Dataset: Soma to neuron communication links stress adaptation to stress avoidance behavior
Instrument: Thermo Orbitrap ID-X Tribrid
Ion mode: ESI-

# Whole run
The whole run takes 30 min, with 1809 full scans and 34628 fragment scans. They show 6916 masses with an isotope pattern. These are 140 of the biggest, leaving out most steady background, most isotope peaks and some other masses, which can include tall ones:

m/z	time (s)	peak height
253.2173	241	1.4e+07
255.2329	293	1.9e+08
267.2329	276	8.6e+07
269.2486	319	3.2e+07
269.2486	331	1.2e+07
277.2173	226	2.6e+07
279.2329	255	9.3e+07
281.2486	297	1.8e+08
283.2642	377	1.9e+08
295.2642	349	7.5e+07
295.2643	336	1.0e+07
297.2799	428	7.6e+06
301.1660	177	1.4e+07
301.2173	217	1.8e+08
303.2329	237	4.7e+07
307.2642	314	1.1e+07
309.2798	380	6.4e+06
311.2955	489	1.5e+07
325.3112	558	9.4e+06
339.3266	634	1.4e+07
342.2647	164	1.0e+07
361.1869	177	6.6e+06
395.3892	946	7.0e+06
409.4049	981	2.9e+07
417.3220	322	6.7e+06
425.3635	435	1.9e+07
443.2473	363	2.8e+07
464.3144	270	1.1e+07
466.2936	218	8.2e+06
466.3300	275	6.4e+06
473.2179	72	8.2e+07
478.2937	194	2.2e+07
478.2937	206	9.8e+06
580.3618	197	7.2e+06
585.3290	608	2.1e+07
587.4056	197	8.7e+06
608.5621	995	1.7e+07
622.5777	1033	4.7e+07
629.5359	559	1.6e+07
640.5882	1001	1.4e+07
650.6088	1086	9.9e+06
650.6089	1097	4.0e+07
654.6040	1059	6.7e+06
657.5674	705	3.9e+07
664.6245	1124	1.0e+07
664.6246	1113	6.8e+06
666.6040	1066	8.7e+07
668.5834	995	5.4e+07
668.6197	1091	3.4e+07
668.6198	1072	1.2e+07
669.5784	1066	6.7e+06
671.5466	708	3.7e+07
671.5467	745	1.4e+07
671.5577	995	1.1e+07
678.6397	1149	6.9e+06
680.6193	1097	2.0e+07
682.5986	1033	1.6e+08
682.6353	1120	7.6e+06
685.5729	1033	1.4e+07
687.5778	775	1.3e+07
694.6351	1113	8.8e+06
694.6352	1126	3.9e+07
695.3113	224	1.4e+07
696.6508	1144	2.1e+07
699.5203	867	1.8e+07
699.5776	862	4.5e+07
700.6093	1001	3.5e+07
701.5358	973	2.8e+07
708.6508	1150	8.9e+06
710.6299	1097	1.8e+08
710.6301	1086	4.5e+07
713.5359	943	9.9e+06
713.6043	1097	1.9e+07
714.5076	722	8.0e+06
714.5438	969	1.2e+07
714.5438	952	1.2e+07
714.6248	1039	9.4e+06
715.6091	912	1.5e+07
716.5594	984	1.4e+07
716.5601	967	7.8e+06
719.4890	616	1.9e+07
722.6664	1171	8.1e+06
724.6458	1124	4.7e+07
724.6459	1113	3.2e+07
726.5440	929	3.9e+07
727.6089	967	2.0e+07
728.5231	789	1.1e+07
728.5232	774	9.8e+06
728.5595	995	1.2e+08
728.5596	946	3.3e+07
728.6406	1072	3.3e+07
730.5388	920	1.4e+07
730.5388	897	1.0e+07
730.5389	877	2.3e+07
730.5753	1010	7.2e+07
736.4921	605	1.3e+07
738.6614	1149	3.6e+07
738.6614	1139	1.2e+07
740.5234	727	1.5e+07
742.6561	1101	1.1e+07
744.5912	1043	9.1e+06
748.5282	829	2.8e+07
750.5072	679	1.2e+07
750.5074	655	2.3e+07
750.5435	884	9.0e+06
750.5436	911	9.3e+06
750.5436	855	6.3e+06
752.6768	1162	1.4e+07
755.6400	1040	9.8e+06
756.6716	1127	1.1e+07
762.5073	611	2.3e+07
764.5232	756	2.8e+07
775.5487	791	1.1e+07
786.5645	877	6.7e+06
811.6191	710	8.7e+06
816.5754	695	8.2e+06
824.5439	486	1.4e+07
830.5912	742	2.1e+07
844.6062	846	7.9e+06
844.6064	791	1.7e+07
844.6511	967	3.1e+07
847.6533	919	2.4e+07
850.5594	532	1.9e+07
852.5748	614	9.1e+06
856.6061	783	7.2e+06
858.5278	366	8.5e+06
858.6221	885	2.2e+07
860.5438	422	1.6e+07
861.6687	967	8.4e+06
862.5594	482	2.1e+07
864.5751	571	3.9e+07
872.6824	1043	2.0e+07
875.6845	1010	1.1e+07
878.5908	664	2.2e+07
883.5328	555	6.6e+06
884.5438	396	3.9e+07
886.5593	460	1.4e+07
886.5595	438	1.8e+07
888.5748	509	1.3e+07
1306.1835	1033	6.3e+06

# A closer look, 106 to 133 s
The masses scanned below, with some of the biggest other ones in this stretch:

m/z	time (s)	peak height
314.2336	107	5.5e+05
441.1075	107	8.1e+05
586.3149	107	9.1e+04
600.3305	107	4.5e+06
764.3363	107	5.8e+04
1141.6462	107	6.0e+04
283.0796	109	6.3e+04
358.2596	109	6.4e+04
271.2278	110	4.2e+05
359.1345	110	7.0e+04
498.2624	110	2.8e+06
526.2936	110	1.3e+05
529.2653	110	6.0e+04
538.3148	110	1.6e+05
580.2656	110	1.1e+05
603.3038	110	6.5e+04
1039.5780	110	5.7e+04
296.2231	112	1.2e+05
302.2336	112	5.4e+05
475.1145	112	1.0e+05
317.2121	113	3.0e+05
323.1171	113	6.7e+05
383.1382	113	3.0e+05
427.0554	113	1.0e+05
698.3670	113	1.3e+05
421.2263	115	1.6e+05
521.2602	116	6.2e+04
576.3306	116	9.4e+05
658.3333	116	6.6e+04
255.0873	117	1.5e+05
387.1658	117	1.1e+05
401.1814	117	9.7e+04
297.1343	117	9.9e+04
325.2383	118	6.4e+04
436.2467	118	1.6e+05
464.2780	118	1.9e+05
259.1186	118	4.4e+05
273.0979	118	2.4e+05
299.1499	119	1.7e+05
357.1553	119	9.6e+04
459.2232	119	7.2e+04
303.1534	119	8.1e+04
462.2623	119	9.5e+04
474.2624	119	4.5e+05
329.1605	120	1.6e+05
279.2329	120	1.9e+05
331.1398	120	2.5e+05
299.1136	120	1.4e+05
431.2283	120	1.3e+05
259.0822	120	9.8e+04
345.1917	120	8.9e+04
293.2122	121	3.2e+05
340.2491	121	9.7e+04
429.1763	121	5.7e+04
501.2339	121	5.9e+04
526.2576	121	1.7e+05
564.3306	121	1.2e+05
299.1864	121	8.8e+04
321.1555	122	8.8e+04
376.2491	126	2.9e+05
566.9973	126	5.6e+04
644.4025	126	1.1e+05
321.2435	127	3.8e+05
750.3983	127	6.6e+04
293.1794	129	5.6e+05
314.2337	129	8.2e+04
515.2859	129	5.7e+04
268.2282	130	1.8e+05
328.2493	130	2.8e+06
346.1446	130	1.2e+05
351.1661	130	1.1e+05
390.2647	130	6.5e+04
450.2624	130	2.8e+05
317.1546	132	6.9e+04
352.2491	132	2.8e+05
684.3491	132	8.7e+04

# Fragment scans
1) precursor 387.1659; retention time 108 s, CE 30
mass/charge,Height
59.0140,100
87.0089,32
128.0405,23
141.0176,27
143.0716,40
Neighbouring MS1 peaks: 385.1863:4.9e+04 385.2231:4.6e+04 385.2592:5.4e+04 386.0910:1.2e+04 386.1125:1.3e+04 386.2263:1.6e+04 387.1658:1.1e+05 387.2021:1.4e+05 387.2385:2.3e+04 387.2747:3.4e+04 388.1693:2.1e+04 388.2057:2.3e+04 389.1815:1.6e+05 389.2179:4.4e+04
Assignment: Ion formula probably C18H27O9-. Estimated probability 0.57. The spectrum may be mixed.
Assigned peaks: 143.0716 C7H11O3- | 87.0089 C3H3O3- | 59.0140 C2H3O2-

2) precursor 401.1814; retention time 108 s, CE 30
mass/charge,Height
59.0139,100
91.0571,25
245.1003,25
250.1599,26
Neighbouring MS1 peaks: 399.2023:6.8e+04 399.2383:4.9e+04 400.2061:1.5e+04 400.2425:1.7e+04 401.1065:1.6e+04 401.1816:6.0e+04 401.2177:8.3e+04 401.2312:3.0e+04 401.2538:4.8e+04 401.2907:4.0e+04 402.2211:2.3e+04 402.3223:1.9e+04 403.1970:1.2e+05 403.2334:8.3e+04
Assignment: Ion formula probably C19H29O9-. Estimated probability 0.79. The spectrum may be mixed.
Assigned peaks: 59.0139 C2H3O2-

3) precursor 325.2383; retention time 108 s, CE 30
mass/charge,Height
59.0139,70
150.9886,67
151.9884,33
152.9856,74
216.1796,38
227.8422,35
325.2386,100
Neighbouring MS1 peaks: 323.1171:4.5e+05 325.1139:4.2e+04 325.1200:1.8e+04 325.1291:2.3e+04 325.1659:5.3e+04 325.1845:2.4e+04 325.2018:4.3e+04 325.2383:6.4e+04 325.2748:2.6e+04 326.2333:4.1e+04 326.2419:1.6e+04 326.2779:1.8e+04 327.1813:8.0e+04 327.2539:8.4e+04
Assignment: Ion formula probably C19H33O4-. This scan alone may not settle the call. The spectrum may be mixed.

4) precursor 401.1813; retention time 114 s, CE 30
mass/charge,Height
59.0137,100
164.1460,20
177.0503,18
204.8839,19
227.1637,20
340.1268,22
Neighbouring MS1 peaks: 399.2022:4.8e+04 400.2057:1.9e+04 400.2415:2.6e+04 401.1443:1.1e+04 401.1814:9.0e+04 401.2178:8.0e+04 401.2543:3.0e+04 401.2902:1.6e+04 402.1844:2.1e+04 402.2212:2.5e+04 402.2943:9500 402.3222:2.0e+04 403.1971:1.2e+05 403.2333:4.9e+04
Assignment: Ion formula probably C19H29O9-. Estimated probability 0.59. The spectrum may be mixed.
Assigned peaks: 59.0137 C2H3O2-

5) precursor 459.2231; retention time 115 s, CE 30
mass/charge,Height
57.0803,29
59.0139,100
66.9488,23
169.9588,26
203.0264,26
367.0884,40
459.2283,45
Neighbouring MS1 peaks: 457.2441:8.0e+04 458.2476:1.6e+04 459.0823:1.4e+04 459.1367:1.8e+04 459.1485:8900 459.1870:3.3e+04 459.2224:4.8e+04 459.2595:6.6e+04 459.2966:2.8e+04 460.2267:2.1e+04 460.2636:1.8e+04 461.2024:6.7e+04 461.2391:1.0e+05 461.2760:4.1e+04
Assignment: Ion formula probably C22H35O10-. This ion alone may not settle the call. The spectrum may be mixed.

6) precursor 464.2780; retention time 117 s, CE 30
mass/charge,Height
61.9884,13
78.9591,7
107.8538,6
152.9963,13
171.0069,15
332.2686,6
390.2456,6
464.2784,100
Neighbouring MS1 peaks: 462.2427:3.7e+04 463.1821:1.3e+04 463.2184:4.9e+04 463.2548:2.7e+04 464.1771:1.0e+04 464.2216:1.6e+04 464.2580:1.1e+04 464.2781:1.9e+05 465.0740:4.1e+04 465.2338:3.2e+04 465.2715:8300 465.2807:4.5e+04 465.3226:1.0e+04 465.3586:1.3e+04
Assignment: Ion formula probably C22H43NO7P-. Estimated probability 0.86.
Assigned peaks: 464.2784 C22H43NO7P- precursor | 171.0069 C3H8O6P- | 152.9963 C3H6O5P- | 78.9591 O3P-

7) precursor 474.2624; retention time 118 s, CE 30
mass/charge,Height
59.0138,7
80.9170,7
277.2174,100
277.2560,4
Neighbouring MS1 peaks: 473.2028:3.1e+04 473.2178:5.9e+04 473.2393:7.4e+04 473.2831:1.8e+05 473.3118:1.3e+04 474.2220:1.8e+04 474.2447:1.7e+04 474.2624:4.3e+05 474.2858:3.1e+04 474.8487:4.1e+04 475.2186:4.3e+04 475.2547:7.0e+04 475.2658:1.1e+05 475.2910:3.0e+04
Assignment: Level 3: LPE 18:3 | C23H42NO7P | [M-H]-.
Assigned peaks: 277.2174 C18H29O2- | 59.0138 C2H3O2-

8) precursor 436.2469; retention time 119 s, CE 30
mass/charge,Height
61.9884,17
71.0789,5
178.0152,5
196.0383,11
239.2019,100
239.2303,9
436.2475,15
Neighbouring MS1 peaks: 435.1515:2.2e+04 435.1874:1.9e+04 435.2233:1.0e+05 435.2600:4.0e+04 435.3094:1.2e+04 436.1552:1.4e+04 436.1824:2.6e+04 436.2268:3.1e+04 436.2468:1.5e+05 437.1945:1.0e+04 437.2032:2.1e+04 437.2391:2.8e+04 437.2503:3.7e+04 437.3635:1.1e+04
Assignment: Lipid: LPE 15:1 (C20H40NO7P, [M-H]-).
Assigned peaks: 436.2475 C20H39NO7P- precursor | 239.2019 C15H27O2- | 196.0383 C5H11NO5P-

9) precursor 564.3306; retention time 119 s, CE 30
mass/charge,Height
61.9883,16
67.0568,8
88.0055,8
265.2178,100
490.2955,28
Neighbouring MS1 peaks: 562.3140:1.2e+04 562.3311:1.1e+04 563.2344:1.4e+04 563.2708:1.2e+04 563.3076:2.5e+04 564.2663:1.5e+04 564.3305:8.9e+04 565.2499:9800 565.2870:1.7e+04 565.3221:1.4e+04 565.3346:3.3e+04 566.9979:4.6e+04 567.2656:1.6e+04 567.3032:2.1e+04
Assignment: The ion is C27H51NO9P-. Estimated probability 0.99. Likely class: Glycerophospholipids.
Assigned peaks: 265.2178 C17H29O2-

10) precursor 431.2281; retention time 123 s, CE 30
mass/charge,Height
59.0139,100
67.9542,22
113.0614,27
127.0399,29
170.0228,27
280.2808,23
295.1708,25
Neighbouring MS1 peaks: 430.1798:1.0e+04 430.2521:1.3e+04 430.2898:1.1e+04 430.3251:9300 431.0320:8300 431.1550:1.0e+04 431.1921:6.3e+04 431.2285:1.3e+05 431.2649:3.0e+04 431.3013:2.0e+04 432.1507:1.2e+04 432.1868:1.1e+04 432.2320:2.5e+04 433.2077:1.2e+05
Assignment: The ion is C21H35O9-. This scan alone may not settle the call. Estimated probability 0.98. The spectrum may be mixed.
Assigned peaks: 295.1708 C20H23O2- | 170.0228 C7H6O5-• | 127.0399 C6H7O3- | 113.0614 C6H9O2- | 59.0139 C2H3O2-

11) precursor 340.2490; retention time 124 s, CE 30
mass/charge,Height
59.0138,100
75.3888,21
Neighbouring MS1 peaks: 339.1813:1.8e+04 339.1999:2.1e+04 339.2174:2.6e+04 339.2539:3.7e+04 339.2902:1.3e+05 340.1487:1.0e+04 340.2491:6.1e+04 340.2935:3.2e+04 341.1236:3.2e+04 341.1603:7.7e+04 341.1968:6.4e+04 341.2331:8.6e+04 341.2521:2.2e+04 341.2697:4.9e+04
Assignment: Ion formula probably C19H34NO4-. This scan alone may not settle the call. Estimated probability 0.87.
Assigned peaks: 59.0138 C2H3O2-

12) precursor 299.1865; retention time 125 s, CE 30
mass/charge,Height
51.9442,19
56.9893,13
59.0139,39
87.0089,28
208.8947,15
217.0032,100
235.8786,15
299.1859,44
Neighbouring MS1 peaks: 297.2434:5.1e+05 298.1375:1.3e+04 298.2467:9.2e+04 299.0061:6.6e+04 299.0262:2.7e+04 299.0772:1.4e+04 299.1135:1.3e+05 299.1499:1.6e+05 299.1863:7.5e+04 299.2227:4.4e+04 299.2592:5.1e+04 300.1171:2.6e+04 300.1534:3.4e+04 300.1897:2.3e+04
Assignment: Ion formula probably C16H27O5-. This scan alone may not settle the call. The spectrum may be mixed.

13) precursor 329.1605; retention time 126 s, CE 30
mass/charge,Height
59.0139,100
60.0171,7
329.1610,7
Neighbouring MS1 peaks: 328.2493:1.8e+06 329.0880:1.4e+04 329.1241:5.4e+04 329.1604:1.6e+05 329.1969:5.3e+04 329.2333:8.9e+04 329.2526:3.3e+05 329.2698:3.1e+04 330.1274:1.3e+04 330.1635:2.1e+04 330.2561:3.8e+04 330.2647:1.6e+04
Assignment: Ion formula probably C16H25O7-. This ion alone may not settle the call. Estimated probability 0.83. The spectrum may be mixed.
Assigned peaks: 329.1610 C16H25O7- precursor | 59.0139 C2H3O2-

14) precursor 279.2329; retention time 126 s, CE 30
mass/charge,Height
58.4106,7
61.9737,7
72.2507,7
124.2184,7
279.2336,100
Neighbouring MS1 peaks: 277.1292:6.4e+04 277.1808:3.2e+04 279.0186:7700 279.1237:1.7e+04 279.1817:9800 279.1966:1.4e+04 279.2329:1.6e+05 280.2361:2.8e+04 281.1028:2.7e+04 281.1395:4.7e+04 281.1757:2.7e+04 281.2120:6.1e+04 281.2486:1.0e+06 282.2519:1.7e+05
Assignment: Ion formula probably C18H31O2-. This ion alone may not settle the call.

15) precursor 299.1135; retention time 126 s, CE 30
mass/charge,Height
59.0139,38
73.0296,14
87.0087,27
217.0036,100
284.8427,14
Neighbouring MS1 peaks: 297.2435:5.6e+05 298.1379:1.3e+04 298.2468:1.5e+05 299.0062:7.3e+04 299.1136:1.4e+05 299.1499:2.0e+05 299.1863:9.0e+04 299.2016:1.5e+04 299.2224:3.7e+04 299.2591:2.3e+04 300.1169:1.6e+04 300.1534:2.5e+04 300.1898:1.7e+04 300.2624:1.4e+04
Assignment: Ion formula probably C14H19O7-. This ion alone may not settle the call. The spectrum may be mixed.

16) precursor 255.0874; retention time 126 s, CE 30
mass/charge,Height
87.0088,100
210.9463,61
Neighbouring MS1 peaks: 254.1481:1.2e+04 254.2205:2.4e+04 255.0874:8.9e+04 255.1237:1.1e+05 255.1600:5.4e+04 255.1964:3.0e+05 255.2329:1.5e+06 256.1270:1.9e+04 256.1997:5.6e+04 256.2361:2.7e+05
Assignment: The ion is C12H15O6-. This scan alone may not settle the call. Estimated probability 0.94. The spectrum may be mixed.
Assigned peaks: 87.0088 C3H3O3-

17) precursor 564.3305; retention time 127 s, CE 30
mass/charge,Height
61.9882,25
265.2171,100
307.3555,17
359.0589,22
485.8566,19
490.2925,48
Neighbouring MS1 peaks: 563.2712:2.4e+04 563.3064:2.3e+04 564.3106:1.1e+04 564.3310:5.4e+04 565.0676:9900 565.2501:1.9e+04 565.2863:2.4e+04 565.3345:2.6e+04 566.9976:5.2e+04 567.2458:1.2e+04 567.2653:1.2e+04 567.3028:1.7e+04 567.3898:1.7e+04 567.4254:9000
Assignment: Ion formula probably C27H51NO9P-. Estimated probability 0.76.
Assigned peaks: 265.2171 C17H29O2-

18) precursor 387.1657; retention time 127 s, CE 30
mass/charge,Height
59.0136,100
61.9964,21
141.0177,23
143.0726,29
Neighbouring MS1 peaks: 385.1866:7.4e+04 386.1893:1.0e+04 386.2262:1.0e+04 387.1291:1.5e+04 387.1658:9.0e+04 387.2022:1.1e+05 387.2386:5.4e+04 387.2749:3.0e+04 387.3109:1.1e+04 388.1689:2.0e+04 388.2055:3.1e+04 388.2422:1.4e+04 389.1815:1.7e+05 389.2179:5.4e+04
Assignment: Ion formula probably C18H27O9-. Estimated probability 0.85. The spectrum may be mixed.
Assigned peaks: 59.0136 C2H3O2-

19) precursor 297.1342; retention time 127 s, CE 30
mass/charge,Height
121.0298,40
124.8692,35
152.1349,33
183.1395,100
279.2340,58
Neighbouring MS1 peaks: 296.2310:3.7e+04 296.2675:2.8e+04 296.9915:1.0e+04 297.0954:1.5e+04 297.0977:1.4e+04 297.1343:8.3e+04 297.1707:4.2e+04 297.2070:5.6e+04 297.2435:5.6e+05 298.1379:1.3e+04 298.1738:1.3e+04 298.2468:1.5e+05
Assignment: Ion formula probably C15H21O6-. Estimated probability 0.54. The spectrum may be mixed.
Assigned peaks: 183.1395 C11H19O2- | 121.0298 C7H5O2-

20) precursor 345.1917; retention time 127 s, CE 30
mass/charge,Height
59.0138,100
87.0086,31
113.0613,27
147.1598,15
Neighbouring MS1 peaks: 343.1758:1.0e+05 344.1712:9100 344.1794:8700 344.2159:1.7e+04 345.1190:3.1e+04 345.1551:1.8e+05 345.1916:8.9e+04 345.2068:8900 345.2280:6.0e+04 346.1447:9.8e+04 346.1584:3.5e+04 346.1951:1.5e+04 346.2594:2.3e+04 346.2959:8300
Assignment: The ion is C17H29O7-. Estimated probability 0.97.
Assigned peaks: 113.0613 C6H9O2- | 87.0086 C3H3O3- | 59.0138 C2H3O2-

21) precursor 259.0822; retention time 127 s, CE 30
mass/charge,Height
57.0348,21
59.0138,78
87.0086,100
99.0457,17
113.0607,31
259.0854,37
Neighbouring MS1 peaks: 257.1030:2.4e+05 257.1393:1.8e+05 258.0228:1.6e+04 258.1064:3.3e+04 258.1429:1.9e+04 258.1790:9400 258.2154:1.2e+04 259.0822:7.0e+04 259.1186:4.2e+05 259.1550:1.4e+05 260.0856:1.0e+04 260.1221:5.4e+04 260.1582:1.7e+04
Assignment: The ion is C11H15O7-. Estimated probability 0.99.
Assigned peaks: 259.0854 C11H15O7- precursor | 113.0607 C6H9O2- | 99.0457 C5H7O2- | 87.0086 C3H3O3- | 59.0138 C2H3O2- | 57.0348 C3H5O-

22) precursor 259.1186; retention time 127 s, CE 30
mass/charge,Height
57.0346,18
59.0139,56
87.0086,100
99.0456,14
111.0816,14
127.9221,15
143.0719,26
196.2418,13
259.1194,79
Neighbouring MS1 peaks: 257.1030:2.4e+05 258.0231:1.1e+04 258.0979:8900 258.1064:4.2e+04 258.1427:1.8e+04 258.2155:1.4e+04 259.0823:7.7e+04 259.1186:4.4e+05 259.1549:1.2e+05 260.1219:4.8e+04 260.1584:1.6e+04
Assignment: The ion is C12H19O6-. Estimated probability 1.00.
Assigned peaks: 259.1194 C12H19O6- precursor | 143.0719 C7H11O3- | 111.0816 C7H11O- | 99.0456 C5H7O2- | 87.0086 C3H3O3- | 59.0139 C2H3O2- | 57.0346 C3H5O-

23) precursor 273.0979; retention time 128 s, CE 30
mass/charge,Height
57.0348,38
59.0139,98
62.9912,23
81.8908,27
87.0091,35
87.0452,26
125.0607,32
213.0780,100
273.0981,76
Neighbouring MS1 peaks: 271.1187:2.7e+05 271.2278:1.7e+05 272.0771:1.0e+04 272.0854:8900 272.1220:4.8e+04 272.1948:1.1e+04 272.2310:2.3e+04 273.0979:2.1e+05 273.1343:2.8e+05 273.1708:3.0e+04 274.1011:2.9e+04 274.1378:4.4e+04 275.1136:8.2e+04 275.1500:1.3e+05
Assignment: The ion is C12H17O7-. Estimated probability 0.99. The spectrum may be mixed.
Assigned peaks: 273.0981 C12H17O7- precursor | 125.0607 C7H9O2- | 87.0452 C4H7O2- | 87.0091 C3H3O3- | 59.0139 C2H3O2- | 57.0348 C3H5O-

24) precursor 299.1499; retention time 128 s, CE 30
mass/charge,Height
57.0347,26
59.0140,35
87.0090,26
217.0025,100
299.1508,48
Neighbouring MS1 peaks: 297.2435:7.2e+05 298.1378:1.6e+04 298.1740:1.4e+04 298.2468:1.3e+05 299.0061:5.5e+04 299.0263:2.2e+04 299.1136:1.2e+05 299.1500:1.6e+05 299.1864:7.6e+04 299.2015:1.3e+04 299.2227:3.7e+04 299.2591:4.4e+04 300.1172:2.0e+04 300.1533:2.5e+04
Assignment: Ion formula probably C15H23O6-. This ion alone may not settle the call. The spectrum may be mixed.

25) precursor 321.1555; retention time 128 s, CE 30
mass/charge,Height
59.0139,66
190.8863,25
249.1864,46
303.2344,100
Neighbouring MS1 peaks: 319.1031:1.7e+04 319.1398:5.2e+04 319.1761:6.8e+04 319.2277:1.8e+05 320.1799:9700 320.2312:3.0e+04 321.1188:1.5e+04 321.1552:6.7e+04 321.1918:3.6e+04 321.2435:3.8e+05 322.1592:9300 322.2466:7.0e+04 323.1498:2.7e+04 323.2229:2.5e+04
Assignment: The ion is C14H25O8-. This scan alone may not settle the call. The spectrum may be mixed.

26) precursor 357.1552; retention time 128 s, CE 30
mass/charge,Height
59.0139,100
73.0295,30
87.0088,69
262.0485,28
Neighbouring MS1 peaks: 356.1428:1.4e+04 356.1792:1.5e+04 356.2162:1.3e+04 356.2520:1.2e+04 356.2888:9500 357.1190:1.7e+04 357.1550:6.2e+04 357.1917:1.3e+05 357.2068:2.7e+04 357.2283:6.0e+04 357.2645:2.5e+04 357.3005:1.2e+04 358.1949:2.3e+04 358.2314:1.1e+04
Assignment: The ion is C17H25O8-. Estimated probability 0.94.
Assigned peaks: 87.0088 C3H3O3- | 73.0295 C3H5O2- | 59.0139 C2H3O2-

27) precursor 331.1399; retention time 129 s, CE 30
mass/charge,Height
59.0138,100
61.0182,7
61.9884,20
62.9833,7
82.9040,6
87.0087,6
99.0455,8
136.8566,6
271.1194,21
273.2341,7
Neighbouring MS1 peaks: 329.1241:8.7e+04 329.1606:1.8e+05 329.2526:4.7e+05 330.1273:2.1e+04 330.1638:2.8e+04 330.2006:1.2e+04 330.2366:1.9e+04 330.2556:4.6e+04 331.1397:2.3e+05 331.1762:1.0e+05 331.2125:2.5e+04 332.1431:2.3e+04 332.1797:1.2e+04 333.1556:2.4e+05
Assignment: The ion is C15H23O8-. Estimated probability 0.99.
Assigned peaks: 271.1194 C13H19O6- | 99.0455 C5H7O2- | 87.0087 C3H3O3- | 59.0138 C2H3O2-

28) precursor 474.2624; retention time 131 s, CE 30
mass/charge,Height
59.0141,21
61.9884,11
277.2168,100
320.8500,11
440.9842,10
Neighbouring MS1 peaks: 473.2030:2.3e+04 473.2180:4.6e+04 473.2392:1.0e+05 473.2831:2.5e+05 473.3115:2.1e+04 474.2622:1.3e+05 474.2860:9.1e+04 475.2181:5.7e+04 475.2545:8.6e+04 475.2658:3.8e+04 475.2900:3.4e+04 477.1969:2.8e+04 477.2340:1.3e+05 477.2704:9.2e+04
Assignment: Ion formula probably C23H41NO7P-. Estimated probability 0.72.
Assigned peaks: 277.2168 C18H29O2- | 59.0141 C2H3O2-

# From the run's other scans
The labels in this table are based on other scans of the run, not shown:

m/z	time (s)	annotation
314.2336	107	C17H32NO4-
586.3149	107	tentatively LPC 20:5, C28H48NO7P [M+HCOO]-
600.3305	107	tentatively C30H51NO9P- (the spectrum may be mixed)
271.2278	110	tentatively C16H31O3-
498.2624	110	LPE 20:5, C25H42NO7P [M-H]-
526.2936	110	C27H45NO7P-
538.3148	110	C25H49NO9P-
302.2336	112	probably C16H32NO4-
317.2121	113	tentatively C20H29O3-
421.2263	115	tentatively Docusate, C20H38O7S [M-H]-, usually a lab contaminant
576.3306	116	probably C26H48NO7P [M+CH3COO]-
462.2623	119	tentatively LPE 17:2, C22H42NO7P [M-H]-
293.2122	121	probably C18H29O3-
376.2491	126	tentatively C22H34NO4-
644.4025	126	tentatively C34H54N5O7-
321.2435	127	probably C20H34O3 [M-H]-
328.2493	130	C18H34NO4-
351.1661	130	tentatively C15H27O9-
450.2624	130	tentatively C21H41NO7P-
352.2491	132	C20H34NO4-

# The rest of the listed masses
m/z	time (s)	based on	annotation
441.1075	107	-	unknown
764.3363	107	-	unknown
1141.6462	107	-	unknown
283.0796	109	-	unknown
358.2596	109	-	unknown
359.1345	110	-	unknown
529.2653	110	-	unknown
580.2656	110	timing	probably [M-H+CH3COONa]- of the molecule that gives 498.2624 (LPE 20:5)
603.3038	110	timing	probably [M+NO3]- of the molecule that gives 586.3149 (tentatively LPC 20:5)
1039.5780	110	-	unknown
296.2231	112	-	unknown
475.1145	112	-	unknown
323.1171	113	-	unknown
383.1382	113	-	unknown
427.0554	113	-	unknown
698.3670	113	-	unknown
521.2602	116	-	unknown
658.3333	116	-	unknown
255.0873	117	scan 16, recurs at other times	probably C12H15O6- (the spectrum may be mixed) (perhaps background, or a peak's tail)
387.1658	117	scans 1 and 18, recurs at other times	tentatively C18H27O9- (the spectrum may be mixed) (perhaps background, or a peak's tail)
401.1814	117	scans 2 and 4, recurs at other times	tentatively C19H29O9- (the spectrum may be mixed) (perhaps background, or a peak's tail)
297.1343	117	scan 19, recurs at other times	tentatively C15H21O6- (the spectrum may be mixed) (perhaps background, or a peak's tail)
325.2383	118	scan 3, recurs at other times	tentatively C19H33O4- (the spectrum may be mixed) (perhaps background, or a peak's tail)
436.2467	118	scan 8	LPE 15:1, C20H40NO7P [M-H]-
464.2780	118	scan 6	tentatively C22H43NO7P-
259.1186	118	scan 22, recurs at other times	C12H19O6- (perhaps background, or a peak's tail)
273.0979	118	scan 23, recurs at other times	C12H17O7- (the spectrum may be mixed) (perhaps background, or a peak's tail)
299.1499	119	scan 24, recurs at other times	tentatively C15H23O6- (the spectrum may be mixed) (perhaps background, or a peak's tail)
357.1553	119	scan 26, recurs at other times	C17H25O8- (perhaps background, or a peak's tail)
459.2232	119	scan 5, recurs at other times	tentatively C22H35O10- (the spectrum may be mixed) (perhaps background, or a peak's tail)
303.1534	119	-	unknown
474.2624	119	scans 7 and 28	LPE 18:3, C23H42NO7P [M-H]-
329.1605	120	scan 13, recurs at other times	tentatively C16H25O7- (the spectrum may be mixed) (perhaps background, or a peak's tail)
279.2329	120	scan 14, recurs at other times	tentatively C18H31O2- (perhaps background, or a peak's tail)
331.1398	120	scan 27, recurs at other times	C15H23O8- (perhaps background, or a peak's tail)
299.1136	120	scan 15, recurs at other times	tentatively C14H19O7- (the spectrum may be mixed) (perhaps background, or a peak's tail)
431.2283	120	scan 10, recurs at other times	probably C21H35O9- (the spectrum may be mixed) (perhaps background, or a peak's tail)
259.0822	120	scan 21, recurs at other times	C11H15O7- (perhaps background, or a peak's tail)
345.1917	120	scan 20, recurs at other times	C17H29O7- (perhaps background, or a peak's tail)
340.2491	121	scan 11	tentatively C19H34NO4-
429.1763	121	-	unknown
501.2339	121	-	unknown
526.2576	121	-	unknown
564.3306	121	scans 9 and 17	C27H51NO9P-
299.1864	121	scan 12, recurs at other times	tentatively C16H27O5- (the spectrum may be mixed) (perhaps background, or a peak's tail)
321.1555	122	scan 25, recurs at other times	probably C14H25O8- (the spectrum may be mixed) (perhaps background, or a peak's tail)
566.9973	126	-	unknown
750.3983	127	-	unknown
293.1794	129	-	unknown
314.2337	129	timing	probably [M+HCOO]- of the molecule that gives 328.2493 (C16H31NO2)
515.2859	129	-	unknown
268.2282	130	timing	probably [M-H]- of the molecule that gives 328.2493 (C16H31NO2)
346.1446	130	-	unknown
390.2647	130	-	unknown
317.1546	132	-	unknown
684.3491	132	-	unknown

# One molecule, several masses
- At 107 s, 2 masses probably come from one molecule, tentatively LPC 20:5 (C28H48NO7P): 586.3149 [M+HCOO]- and 603.3038 [M+NO3]-.
- At 110 s, 2 masses probably come from one molecule, LPE 20:5 (C25H42NO7P): 498.2624 [M-H]- and 580.2656 [M-H+CH3COONa]-.
- At 130 s, 3 masses probably come from one molecule, C16H31NO2: 328.2493 [M+CH3COO]-, 268.2282 [M-H]- and 314.2337 [M+HCOO]-.